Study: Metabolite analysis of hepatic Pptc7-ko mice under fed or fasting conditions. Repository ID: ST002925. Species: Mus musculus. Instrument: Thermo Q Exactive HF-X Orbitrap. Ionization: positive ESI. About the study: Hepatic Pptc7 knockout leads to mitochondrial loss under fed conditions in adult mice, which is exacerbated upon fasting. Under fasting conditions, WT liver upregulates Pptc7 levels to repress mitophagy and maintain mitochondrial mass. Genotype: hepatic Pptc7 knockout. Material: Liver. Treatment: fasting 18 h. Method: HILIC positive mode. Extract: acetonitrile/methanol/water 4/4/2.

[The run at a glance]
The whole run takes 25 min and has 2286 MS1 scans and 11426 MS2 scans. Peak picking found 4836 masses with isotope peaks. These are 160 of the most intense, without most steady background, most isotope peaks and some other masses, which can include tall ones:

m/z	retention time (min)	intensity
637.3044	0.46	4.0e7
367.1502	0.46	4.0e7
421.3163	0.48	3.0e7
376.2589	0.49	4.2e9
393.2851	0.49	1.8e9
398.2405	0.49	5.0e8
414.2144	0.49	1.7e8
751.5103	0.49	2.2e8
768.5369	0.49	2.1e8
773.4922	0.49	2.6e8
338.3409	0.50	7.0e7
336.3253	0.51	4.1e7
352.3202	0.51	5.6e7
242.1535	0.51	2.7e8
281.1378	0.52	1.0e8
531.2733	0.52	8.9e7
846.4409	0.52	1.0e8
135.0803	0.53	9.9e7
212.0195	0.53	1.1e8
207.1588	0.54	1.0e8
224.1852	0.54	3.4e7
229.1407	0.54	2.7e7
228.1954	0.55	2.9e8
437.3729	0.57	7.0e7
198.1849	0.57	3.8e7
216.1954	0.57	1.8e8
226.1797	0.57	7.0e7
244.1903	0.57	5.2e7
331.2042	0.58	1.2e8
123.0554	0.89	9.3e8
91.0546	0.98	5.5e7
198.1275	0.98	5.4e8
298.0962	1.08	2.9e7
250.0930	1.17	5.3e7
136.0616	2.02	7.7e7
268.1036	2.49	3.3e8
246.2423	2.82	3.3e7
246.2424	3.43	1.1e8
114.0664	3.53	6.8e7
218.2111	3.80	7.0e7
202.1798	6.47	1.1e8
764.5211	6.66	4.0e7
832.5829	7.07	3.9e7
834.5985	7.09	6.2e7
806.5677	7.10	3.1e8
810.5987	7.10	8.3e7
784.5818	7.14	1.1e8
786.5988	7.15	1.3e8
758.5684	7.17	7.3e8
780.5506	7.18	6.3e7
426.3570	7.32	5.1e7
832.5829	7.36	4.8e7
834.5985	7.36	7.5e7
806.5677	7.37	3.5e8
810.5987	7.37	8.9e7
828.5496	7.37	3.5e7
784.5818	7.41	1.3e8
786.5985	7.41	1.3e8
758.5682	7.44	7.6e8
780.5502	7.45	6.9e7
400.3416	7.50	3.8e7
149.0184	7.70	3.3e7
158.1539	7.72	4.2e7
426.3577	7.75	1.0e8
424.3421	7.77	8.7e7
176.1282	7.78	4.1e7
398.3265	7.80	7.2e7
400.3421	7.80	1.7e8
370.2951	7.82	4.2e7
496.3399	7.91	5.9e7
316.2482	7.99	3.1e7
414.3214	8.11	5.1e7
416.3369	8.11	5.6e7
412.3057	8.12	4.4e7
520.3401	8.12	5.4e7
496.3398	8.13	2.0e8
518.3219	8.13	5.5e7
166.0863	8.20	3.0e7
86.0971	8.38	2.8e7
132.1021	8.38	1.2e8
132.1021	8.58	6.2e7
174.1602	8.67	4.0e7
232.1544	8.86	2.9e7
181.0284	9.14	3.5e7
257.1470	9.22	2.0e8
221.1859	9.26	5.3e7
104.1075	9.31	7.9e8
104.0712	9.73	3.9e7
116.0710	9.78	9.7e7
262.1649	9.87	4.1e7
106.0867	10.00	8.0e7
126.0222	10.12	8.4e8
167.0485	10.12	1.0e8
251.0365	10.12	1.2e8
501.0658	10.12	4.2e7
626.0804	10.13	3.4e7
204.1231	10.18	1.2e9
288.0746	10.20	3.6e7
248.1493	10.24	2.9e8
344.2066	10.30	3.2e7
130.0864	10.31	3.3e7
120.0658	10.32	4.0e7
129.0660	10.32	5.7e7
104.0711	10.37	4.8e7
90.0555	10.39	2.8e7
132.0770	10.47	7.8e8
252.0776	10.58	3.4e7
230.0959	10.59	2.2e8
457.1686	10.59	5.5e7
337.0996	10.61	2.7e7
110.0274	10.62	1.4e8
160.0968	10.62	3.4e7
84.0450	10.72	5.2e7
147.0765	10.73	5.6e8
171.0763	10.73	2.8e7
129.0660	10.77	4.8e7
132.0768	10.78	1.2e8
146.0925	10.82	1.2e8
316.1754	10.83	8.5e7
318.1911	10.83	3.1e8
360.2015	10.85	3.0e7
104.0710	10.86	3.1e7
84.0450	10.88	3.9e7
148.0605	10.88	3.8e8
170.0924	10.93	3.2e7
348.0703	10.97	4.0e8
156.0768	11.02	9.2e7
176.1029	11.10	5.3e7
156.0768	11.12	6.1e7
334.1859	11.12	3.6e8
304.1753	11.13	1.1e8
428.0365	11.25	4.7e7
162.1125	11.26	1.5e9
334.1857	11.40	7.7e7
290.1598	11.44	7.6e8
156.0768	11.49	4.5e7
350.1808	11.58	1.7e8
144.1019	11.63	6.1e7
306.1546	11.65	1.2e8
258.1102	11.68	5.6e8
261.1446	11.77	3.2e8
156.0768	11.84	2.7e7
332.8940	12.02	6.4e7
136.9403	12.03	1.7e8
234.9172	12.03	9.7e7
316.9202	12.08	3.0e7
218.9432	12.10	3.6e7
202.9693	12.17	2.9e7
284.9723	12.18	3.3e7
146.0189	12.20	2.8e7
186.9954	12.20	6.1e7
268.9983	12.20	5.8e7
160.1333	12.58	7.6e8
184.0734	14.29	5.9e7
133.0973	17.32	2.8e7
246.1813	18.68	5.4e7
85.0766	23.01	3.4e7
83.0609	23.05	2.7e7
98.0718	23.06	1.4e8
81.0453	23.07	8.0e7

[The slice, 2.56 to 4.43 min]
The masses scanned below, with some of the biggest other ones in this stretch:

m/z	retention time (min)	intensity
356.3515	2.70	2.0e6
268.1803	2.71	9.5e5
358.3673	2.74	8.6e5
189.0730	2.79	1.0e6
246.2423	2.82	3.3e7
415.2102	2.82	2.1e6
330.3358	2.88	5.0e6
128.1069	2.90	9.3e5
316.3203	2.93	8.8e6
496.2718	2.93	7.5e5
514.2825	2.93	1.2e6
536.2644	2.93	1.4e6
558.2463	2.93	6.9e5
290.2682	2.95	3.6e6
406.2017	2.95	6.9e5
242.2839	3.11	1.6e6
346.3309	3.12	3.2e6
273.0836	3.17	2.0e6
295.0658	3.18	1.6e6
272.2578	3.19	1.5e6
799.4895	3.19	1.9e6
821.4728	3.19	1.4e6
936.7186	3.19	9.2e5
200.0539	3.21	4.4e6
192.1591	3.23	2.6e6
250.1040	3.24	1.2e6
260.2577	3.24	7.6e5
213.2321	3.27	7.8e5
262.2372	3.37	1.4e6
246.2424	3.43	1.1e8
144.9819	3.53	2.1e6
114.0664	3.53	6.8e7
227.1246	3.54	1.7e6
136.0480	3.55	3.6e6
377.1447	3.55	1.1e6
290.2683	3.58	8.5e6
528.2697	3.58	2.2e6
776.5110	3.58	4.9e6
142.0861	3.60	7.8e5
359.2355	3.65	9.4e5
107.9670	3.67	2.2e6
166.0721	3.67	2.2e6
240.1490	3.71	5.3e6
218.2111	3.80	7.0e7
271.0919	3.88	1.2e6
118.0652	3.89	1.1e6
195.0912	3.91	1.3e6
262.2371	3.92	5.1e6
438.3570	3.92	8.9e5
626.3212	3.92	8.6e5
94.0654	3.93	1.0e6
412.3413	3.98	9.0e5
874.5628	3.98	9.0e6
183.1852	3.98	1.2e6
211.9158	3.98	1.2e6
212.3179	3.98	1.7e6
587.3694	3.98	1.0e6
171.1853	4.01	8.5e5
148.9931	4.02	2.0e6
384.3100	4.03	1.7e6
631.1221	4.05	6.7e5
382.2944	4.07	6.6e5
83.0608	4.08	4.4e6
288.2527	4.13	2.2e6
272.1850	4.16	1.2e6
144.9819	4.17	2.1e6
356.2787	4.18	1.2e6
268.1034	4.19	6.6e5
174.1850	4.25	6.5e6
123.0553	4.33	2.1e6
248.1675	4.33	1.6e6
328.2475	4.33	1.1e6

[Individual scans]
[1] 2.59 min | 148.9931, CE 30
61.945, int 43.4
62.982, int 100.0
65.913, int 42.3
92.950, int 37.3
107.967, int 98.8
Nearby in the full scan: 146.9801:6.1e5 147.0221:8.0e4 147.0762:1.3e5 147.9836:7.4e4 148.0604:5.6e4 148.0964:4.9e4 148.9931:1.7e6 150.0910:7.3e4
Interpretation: Reads as inorganic or metal-containing ion.

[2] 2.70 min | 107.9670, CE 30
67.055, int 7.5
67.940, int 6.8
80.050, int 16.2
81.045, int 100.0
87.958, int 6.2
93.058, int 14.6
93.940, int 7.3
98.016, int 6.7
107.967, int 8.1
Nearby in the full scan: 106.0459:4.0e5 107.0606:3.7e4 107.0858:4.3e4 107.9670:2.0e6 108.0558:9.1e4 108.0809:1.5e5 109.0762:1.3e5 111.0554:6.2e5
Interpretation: Unknown.

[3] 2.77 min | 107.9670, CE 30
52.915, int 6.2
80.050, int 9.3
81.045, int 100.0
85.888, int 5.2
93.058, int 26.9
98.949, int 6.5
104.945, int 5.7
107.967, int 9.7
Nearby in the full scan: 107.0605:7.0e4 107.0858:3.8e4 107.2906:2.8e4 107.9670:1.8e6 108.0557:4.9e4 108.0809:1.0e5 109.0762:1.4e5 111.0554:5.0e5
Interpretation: Not annotated.

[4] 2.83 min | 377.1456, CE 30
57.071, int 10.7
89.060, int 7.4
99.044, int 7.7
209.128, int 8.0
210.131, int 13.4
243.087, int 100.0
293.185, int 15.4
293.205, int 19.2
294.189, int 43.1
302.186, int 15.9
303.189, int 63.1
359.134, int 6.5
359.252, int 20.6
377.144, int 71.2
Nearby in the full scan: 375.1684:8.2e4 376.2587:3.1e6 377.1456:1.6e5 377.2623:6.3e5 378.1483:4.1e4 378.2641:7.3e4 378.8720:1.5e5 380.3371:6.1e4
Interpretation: Best ion formula, uncertain: C17H21N4O6+. This spectrum alone may not be enough to confirm it. The spectrum may be mixed.

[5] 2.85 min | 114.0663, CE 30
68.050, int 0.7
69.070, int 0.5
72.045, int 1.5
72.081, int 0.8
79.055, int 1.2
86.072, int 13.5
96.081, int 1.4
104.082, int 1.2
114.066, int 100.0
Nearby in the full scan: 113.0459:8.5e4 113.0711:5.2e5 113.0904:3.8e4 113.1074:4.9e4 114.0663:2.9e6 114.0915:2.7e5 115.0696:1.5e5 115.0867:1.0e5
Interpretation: Tentatively Creatinine, CN1CC(=O)NC1=N or a related isomer (C4H7N3O, [M+H]+). Likely class: Carboxylic acids and derivatives.
Ranked candidates:
  Creatinine, CN1CC(=O)NC1=N as [M+H]+ (0.27)
  Creatine, CN(CC(=O)O)C(=N)N as [M+H-H2O]+ (0.07)
  not listed (0.66)
Peak assignments:
  72.045: C3H6NO+ (loss of CH2N2)
  86.072: C3H8N3+ (loss of CO)
  114.066: C4H8N3O+ (precursor)

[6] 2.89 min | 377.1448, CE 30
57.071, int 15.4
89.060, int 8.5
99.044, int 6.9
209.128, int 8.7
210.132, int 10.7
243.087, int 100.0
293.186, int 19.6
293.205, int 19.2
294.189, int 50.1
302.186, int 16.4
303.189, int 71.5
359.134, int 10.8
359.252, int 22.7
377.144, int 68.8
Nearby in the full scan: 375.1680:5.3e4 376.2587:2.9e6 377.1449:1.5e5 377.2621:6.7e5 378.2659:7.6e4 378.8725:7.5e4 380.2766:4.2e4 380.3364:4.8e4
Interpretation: Small ions: 99.044 C5H7O2+, 89.060 C4H9O2+, 57.071 C4H9+. The spectrum may be mixed.

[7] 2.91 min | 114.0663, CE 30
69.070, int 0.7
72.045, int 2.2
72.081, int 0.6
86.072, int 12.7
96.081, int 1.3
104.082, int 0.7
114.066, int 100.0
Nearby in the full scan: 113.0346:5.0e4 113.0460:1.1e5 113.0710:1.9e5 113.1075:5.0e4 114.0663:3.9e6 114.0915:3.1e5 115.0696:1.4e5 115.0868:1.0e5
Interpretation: Tentatively Creatinine, CN1CC(=O)NC1=N or a related isomer (C4H7N3O, [M+H]+).
Ranked candidates:
  Creatinine, CN1CC(=O)NC1=N as [M+H]+ (0.27)
  Creatine, CN(CC(=O)O)C(=N)N as [M+H-H2O]+ (0.07)
  not listed (0.66)
Peak assignments:
  72.045: C3H6NO+ (loss of CH2N2)
  86.072: C3H8N3+ (loss of CO)
  114.066: C4H8N3O+ (precursor)

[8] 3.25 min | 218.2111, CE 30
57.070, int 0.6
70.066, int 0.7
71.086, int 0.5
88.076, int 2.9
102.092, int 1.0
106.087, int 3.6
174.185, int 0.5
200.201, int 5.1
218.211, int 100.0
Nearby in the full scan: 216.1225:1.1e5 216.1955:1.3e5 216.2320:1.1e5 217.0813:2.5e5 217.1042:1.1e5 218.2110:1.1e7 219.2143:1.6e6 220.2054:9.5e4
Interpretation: [M+H]+ of C12H27NO2; best candidate, uncertain: 2-[2-hydroxyethyl(octyl)amino]ethanol, CCCCCCCCN(CCO)CCO. Likely class: Organonitrogen compounds.
Ranked candidates:
  2-[2-hydroxyethyl(octyl)amino]ethanol, CCCCCCCCN(CCO)CCO as [M+H]+ (0.59)
  Dodecanoic acid, CCCCCCCCCCCC(=O)O as [M+NH4]+ (0.07)
  not listed (0.34)
Peak assignments:
  57.070: C4H9+
  70.066: C4H8N+
  71.086: C5H11+
  88.076: C4H10NO+
  102.092: C5H12NO+
  106.087: C4H12NO2+
  174.185: C10H24NO+ (loss of C2H4O)
  200.201: C12H26NO+ (loss of H2O)
  218.211: C12H28NO2+ (precursor)

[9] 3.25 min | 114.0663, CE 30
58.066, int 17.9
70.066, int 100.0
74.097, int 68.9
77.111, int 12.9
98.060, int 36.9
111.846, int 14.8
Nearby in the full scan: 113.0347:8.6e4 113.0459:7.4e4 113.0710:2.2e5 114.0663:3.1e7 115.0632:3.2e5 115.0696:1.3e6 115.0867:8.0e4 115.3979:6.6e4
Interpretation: Best ion formula, uncertain: C4H8N3O+. Some main peaks are unassigned, so the spectrum may be mixed.

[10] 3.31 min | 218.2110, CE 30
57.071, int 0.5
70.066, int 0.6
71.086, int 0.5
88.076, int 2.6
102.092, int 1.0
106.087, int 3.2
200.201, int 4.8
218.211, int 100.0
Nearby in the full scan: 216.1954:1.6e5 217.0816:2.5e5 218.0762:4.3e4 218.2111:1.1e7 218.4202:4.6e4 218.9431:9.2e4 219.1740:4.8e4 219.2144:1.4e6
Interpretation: [M+H]+ of C12H27NO2; best candidate, uncertain: 2-[2-hydroxyethyl(octyl)amino]ethanol, CCCCCCCCN(CCO)CCO. Likely class: Organonitrogen compounds.
Ranked candidates:
  2-[2-hydroxyethyl(octyl)amino]ethanol, CCCCCCCCN(CCO)CCO as [M+H]+ (0.58)
  Dodecanoic acid, CCCCCCCCCCCC(=O)O as [M+NH4]+ (0.07)
  not listed (0.35)
Peak assignments:
  57.071: C4H9+
  70.066: C4H8N+
  71.086: C5H11+
  88.076: C4H10NO+
  102.092: C5H12NO+
  106.087: C4H12NO2+
  200.201: C12H26NO+ (loss of H2O)
  218.211: C12H28NO2+ (precursor)

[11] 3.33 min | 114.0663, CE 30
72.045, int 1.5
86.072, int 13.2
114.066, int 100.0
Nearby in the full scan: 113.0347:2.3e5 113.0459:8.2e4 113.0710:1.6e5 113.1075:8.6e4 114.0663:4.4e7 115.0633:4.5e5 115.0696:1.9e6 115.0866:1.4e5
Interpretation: Tentatively Creatinine, CN1CC(=O)NC1=N or a related isomer (C4H7N3O, [M+H]+).
Ranked candidates for C4H7N3O [M+H]+:
  Creatinine, CN1CC(=O)NC1=N (0.36)
  not listed (0.64)
Peak assignments:
  72.045: C3H6NO+ (loss of CH2N2)
  86.072: C3H8N3+ (loss of CO)
  114.066: C4H8N3O+ (precursor)

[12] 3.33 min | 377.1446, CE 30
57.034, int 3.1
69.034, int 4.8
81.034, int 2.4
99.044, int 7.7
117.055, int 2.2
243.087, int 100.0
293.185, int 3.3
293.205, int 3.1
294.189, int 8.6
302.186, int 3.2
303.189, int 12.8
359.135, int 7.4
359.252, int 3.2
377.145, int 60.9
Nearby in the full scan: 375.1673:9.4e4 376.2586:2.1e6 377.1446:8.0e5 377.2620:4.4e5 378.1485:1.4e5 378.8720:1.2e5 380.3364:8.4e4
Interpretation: [M+H]+ of C17H20N4O6, probably Riboflavin, Cc1cc2nc3c(=O)[nH]c(=O)nc-3n(CC(O)C(O)C(O)CO)c2cc1C. Likely class: Pteridines and derivatives.
Ranked candidates for C17H20N4O6 [M+H]+:
  Riboflavin, Cc1cc2nc3c(=O)[nH]c(=O)nc-3n(CC(O)C(O)C(O)CO)c2cc1C (0.88)
  not listed (0.12)
Peak assignments:
  69.034: C4H5O+
  99.044: C5H7O2+
  359.135: C17H19N4O5+ (loss of H2O)
  377.145: C17H21N4O6+ (precursor)

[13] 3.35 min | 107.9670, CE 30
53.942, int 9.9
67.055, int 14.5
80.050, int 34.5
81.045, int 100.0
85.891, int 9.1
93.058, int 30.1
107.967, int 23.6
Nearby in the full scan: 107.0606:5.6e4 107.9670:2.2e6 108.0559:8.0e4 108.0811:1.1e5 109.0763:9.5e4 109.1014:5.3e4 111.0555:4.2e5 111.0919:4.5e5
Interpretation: No annotation.

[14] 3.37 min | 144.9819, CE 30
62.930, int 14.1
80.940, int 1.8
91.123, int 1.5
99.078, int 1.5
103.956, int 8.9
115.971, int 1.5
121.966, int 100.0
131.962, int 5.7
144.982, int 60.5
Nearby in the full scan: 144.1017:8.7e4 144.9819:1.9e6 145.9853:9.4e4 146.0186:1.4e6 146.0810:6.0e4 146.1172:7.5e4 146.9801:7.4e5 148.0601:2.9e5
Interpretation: Reads as inorganic or metal-containing ion.

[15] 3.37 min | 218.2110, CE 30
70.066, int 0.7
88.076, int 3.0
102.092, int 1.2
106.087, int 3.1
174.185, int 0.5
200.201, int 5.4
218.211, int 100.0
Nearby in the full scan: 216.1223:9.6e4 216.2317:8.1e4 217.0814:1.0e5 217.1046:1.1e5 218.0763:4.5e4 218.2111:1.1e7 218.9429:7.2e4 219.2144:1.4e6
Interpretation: [M+H]+ of C12H27NO2; best candidate, uncertain: 2-[2-hydroxyethyl(octyl)amino]ethanol, CCCCCCCCN(CCO)CCO.
Ranked candidates:
  2-[2-hydroxyethyl(octyl)amino]ethanol, CCCCCCCCN(CCO)CCO as [M+H]+ (0.57)
  Dodecanoic acid, CCCCCCCCCCCC(=O)O as [M+NH4]+ (0.07)
  not listed (0.36)
Peak assignments:
  70.066: C4H8N+
  88.076: C4H10NO+
  102.092: C5H12NO+
  106.087: C4H12NO2+
  174.185: C10H24NO+ (loss of C2H4O)
  200.201: C12H26NO+ (loss of H2O)
  218.211: C12H28NO2+ (precursor)

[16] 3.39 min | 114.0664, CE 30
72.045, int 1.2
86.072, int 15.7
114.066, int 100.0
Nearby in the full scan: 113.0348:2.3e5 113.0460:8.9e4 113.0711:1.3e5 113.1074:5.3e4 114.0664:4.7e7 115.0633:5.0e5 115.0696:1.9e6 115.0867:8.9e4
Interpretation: Tentatively Creatinine, CN1CC(=O)NC1=N or a related isomer (C4H7N3O, [M+H]+).
Ranked candidates for C4H7N3O [M+H]+:
  Creatinine, CN1CC(=O)NC1=N (0.36)
  not listed (0.64)
Peak assignments:
  72.045: C3H6NO+ (loss of CH2N2)
  86.072: C3H8N3+ (loss of CO)
  114.066: C4H8N3O+ (precursor)

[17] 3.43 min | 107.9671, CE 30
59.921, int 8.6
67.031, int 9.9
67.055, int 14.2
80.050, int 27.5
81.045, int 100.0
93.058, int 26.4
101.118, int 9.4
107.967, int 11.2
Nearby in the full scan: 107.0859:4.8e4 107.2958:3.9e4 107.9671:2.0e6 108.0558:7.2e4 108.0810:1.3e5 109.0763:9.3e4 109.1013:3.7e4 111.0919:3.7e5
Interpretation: No annotation.

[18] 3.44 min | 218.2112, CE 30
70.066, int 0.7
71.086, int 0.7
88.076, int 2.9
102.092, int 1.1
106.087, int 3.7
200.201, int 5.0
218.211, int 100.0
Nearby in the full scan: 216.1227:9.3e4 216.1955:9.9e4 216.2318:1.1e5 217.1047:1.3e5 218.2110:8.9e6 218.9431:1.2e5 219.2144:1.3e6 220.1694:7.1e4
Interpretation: [M+H]+ of C12H27NO2; best candidate, uncertain: 2-[2-hydroxyethyl(octyl)amino]ethanol, CCCCCCCCN(CCO)CCO.
Ranked candidates:
  2-[2-hydroxyethyl(octyl)amino]ethanol, CCCCCCCCN(CCO)CCO as [M+H]+ (0.58)
  Dodecanoic acid, CCCCCCCCCCCC(=O)O as [M+NH4]+ (0.07)
  not listed (0.35)
Peak assignments:
  70.066: C4H8N+
  71.086: C5H11+
  88.076: C4H10NO+
  102.092: C5H12NO+
  106.087: C4H12NO2+
  200.201: C12H26NO+ (loss of H2O)
  218.211: C12H28NO2+ (precursor)

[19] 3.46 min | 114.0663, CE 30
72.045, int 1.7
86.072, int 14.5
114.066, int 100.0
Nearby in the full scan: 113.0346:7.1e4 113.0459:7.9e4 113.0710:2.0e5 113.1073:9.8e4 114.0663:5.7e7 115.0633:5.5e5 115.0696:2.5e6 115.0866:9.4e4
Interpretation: Tentatively Creatinine, CN1CC(=O)NC1=N or a related isomer (C4H7N3O, [M+H]+).
Ranked candidates for C4H7N3O [M+H]+:
  Creatinine, CN1CC(=O)NC1=N (0.36)
  not listed (0.64)
Peak assignments:
  72.045: C3H6NO+ (loss of CH2N2)
  86.072: C3H8N3+ (loss of CO)
  114.066: C4H8N3O+ (precursor)

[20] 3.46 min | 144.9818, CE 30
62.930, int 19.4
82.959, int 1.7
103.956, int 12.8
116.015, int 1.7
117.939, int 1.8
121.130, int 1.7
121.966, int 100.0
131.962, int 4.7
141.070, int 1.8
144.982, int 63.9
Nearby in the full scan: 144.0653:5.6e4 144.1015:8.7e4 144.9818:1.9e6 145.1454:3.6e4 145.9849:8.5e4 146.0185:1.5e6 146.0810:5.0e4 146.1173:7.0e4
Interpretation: Reads as inorganic or metal-containing ion.

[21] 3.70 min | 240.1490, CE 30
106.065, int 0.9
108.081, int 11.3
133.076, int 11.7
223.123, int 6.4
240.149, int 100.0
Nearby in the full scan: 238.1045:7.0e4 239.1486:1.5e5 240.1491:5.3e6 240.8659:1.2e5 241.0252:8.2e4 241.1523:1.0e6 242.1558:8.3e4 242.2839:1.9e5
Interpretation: Ditolylguanidine, Cc1ccccc1N=C(N)Nc1ccccc1C; C15H17N3, [M+H]+. No standard was run.
Ranked candidates for C15H17N3 [M+H]+:
  Ditolylguanidine, Cc1ccccc1N=C(N)Nc1ccccc1C (0.95)
  not listed (0.05)
Peak assignments:
  106.065: C7H8N+ (piece *Nc1ccccc1C)
  108.081: C7H10N+ (piece *Nc1ccccc1C)
  133.076: C8H9N2+ (piece *C(N)=Nc1ccccc1C)
  223.123: C15H15N2+ (loss of NH3)
  240.149: C15H18N3+ (precursor)

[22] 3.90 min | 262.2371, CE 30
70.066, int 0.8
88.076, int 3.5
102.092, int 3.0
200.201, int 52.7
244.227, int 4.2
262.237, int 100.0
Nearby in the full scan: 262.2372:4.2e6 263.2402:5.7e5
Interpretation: [M+H]+ of C14H31NO3; best candidate, uncertain: 2-[2-(2-hydroxyethoxy)ethyl-octylamino]ethanol, CCCCCCCCN(CCO)CCOCCO. Likely class: Organonitrogen compounds.
Ranked candidates for C14H31NO3 [M+H]+:
  2-[2-(2-hydroxyethoxy)ethyl-octylamino]ethanol, CCCCCCCCN(CCO)CCOCCO (0.70)
  not listed (0.30)
Peak assignments:
  88.076: C4H10NO+
  102.092: C5H12NO+
  200.201: C12H26NO+ (loss of C2H6O2)
  244.227: C14H30NO2+ (loss of H2O)
  262.237: C14H32NO3+ (precursor)

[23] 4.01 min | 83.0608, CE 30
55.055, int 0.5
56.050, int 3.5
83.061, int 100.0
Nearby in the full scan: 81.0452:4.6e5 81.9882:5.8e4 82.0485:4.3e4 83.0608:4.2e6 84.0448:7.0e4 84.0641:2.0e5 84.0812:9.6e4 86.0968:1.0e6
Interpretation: Ion formula C4H7N2+; adduct and structure open. Possibly formed in the source.
Peak assignments:
  56.050: C3H6N+ (loss of HCN)
  83.061: C4H7N2+ (precursor)

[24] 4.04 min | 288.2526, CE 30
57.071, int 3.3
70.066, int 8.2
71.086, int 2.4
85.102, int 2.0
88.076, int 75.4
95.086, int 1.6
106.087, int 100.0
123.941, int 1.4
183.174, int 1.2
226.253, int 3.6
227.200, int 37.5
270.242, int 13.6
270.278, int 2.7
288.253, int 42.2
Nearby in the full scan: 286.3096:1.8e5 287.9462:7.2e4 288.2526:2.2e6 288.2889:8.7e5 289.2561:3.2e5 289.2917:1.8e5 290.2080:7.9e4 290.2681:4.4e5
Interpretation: Lauryl diethanolamide, C16H33NO3, [M+H]+, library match (level 2). SMILES CCCCCCCCCCCC(=O)N(CCO)CCO The spectrum does not place double bonds or branches.
Peak assignments:
  70.066: C4H8N+
  71.086: C5H11+
  85.102: C6H13+
  88.076: C4H10NO+
  95.086: C7H11+
  106.087: C4H12NO2+
  227.200: C14H27O2+ (loss of C2H7NO)
  270.242: C16H32NO2+ (loss of H2O)
  288.253: C16H34NO3+ (precursor)

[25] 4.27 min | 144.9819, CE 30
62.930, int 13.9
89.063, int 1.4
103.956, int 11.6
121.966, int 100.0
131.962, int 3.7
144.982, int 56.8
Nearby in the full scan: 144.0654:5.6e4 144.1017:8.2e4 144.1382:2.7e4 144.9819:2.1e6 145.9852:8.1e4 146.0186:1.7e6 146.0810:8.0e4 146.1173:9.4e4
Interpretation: Reads as inorganic or metal-containing ion.

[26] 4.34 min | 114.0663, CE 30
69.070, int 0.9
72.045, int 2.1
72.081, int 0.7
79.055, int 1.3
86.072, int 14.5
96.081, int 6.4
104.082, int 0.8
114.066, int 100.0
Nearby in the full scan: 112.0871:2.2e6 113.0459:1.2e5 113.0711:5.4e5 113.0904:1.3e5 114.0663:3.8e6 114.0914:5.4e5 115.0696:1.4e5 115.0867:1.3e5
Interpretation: [M+H]+ of C4H7N3O, probably Creatinine, CN1CC(=O)NC1=N.
Ranked candidates:
  Creatinine, CN1CC(=O)NC1=N as [M+H]+ (0.76)
  Creatine, CN(CC(=O)O)C(=N)N as [M+H-H2O]+ (0.05)
  not listed (0.19)
Peak assignments:
  72.045: C3H6NO+ (loss of CH2N2)
  86.072: C3H8N3+ (loss of CO)
  114.066: C4H8N3O+ (precursor)

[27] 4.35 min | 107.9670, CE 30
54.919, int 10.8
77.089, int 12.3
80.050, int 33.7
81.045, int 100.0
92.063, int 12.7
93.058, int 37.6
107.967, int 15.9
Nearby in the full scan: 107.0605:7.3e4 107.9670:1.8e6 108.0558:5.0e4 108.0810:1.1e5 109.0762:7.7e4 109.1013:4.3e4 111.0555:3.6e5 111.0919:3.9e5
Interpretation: Not annotated.

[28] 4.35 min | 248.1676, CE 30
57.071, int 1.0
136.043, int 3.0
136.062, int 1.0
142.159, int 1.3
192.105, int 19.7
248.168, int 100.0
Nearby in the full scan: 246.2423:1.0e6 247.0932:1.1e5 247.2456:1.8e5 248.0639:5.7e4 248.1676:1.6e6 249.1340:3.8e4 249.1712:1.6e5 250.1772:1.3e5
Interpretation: Best ion formula, uncertain: C12H26NO2S+.
Peak assignments:
  57.071: C4H9+
  136.043: C4H10NO2S+
  142.159: C9H20N+
  192.105: C8H18NO2S+ (loss of C4H8)
  248.168: C12H26NO2S+ (precursor)

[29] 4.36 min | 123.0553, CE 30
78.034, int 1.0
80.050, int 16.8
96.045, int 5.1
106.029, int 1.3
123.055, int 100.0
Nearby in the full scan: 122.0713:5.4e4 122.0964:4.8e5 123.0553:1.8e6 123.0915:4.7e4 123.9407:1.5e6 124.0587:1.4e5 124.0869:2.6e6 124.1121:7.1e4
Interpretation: Likely Nicotinamide, NC(=O)c1cccnc1 or a close isomer (C6H6N2O, [M+H]+). Likely class: Pyridines and derivatives.
Ranked candidates for C6H6N2O [M+H]+:
  Nicotinamide, NC(=O)c1cccnc1 (0.45)
  not listed (0.55)
Peak assignments:
  78.034: C5H4N+ (loss of CH3NO)
  80.050: C5H6N+ (loss of HNCO)
  96.045: C5H6NO+ (loss of HCN)
  106.029: C6H4NO+ (loss of NH3)
  123.055: C6H7N2O+ (precursor)

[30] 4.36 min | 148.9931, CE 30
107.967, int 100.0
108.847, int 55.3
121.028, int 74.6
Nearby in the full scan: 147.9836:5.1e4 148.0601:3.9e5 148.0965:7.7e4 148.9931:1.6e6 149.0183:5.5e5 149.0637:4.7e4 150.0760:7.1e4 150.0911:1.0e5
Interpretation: Best ion formula, uncertain: C4H6ClN2S+. A better scan would help confirm this.

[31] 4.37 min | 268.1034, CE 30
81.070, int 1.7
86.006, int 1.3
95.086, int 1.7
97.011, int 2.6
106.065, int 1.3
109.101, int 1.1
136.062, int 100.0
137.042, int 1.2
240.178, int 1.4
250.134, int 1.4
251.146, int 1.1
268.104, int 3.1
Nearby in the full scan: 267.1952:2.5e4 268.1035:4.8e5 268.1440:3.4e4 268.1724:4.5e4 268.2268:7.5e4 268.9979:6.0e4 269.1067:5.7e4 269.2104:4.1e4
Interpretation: [M+H]+ of C10H13N5O4; best candidate, uncertain: Adenosine, Nc1ncnc2c1ncn2C1OC(CO)C(O)C1O.
Ranked candidates for C10H13N5O4 [M+H]+:
  Adenosine, Nc1ncnc2c1ncn2C1OC(CO)C(O)C1O (0.68)
  not listed (0.32)
Peak assignments:
  136.062: C5H6N5+
  268.104: C10H14N5O4+ (precursor)

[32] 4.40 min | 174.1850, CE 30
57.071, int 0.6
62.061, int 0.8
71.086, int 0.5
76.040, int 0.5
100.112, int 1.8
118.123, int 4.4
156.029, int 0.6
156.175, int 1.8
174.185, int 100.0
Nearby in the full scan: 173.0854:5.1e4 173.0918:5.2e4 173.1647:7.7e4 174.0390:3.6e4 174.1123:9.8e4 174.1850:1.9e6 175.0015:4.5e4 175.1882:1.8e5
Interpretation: [M+H]+ of C10H23NO, probably 2-(dibutylamino)ethanol, CCCCN(CCO)CCCC.
Ranked candidates for C10H23NO [M+H]+:
  2-(dibutylamino)ethanol, CCCCN(CCO)CCCC (0.80)
  not listed (0.20)
Peak assignments:
  57.071: C4H9+ (piece *CCCC)
  62.061: C2H8NO+
  71.086: C5H11+
  100.112: C6H14N+ (loss of C4H10O)
  118.123: C6H16NO+ (piece *N(CCO)CCCC)
  156.175: C10H22N+ (loss of H2O)
  174.185: C10H24NO+ (precursor)

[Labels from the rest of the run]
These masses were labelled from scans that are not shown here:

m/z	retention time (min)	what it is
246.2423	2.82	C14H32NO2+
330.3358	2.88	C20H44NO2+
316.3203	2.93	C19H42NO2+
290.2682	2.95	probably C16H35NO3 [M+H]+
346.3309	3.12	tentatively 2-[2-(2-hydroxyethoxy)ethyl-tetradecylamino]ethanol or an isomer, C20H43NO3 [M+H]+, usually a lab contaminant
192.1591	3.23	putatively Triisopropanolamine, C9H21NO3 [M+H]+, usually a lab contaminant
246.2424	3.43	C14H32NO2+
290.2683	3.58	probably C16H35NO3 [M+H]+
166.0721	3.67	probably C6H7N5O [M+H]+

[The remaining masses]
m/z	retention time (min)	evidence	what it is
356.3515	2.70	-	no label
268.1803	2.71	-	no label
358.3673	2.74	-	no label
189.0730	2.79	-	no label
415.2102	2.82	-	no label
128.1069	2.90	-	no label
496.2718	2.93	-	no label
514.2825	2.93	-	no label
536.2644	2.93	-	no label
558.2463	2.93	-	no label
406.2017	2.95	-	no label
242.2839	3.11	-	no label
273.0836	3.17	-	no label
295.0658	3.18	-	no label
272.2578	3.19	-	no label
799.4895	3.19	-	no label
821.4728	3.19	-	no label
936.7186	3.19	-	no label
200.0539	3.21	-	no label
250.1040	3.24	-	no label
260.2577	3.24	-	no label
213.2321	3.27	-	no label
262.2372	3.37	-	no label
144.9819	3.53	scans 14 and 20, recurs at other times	probably an inorganic or metal-containing ion (perhaps background, or a peak's tail)
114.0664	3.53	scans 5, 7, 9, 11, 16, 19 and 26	likely Creatinine, C4H7N3O [M+H]+
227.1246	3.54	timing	probably [2M+H]+ of the molecule that gives 114.0664 (likely Creatinine)
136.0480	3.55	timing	probably [M+Na]+ of the molecule that gives 114.0664 (likely Creatinine)
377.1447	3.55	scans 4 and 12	likely Riboflavin, C17H20N4O6 [M+H]+
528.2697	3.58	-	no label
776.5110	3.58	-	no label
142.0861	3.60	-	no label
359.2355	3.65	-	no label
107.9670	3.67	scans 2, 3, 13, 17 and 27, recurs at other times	no label (perhaps background, or a peak's tail)
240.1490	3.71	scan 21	Ditolylguanidine, C15H17N3 [M+H]+, usually a lab contaminant
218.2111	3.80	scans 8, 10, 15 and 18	tentatively 2-[2-hydroxyethyl(octyl)amino]ethanol, C12H27NO2 [M+H]+, usually a lab contaminant
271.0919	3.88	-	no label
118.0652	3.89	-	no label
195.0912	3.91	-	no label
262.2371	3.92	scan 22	tentatively 2-[2-(2-hydroxyethoxy)ethyl-octylamino]ethanol, C14H31NO3 [M+H]+, usually a lab contaminant
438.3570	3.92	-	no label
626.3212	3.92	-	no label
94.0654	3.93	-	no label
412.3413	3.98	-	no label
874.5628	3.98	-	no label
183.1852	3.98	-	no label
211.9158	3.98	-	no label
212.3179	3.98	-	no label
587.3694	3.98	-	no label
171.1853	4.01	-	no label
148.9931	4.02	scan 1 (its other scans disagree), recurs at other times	probably an inorganic or metal-containing ion (perhaps background, or a peak's tail)
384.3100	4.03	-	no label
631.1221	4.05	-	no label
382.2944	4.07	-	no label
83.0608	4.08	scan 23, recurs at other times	probably C4H7N2+ (perhaps background, or a peak's tail)
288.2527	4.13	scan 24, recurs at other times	putatively Lauryl diethanolamide or an isomer, C16H33NO3 [M+H]+, usually a lab contaminant (perhaps background, or a peak's tail)
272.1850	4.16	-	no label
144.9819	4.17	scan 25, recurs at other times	probably an inorganic or metal-containing ion (perhaps background, or a peak's tail)
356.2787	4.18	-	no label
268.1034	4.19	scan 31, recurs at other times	tentatively Adenosine, C10H13N5O4 [M+H]+ (perhaps background, or a peak's tail)
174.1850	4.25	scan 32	likely 2-(dibutylamino)ethanol, C10H23NO [M+H]+, usually a lab contaminant
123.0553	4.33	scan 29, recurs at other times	likely Nicotinamide or an isomer, C6H6N2O [M+H]+ (perhaps background, or a peak's tail)
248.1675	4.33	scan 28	tentatively C12H26NO2S+
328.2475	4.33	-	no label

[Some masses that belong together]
- At 3.53 min, 3 masses probably come from one molecule, likely Creatinine (C4H7N3O): 114.0664 [M+H]+, 136.0480 [M+Na]+ and 227.1246 [2M+H]+.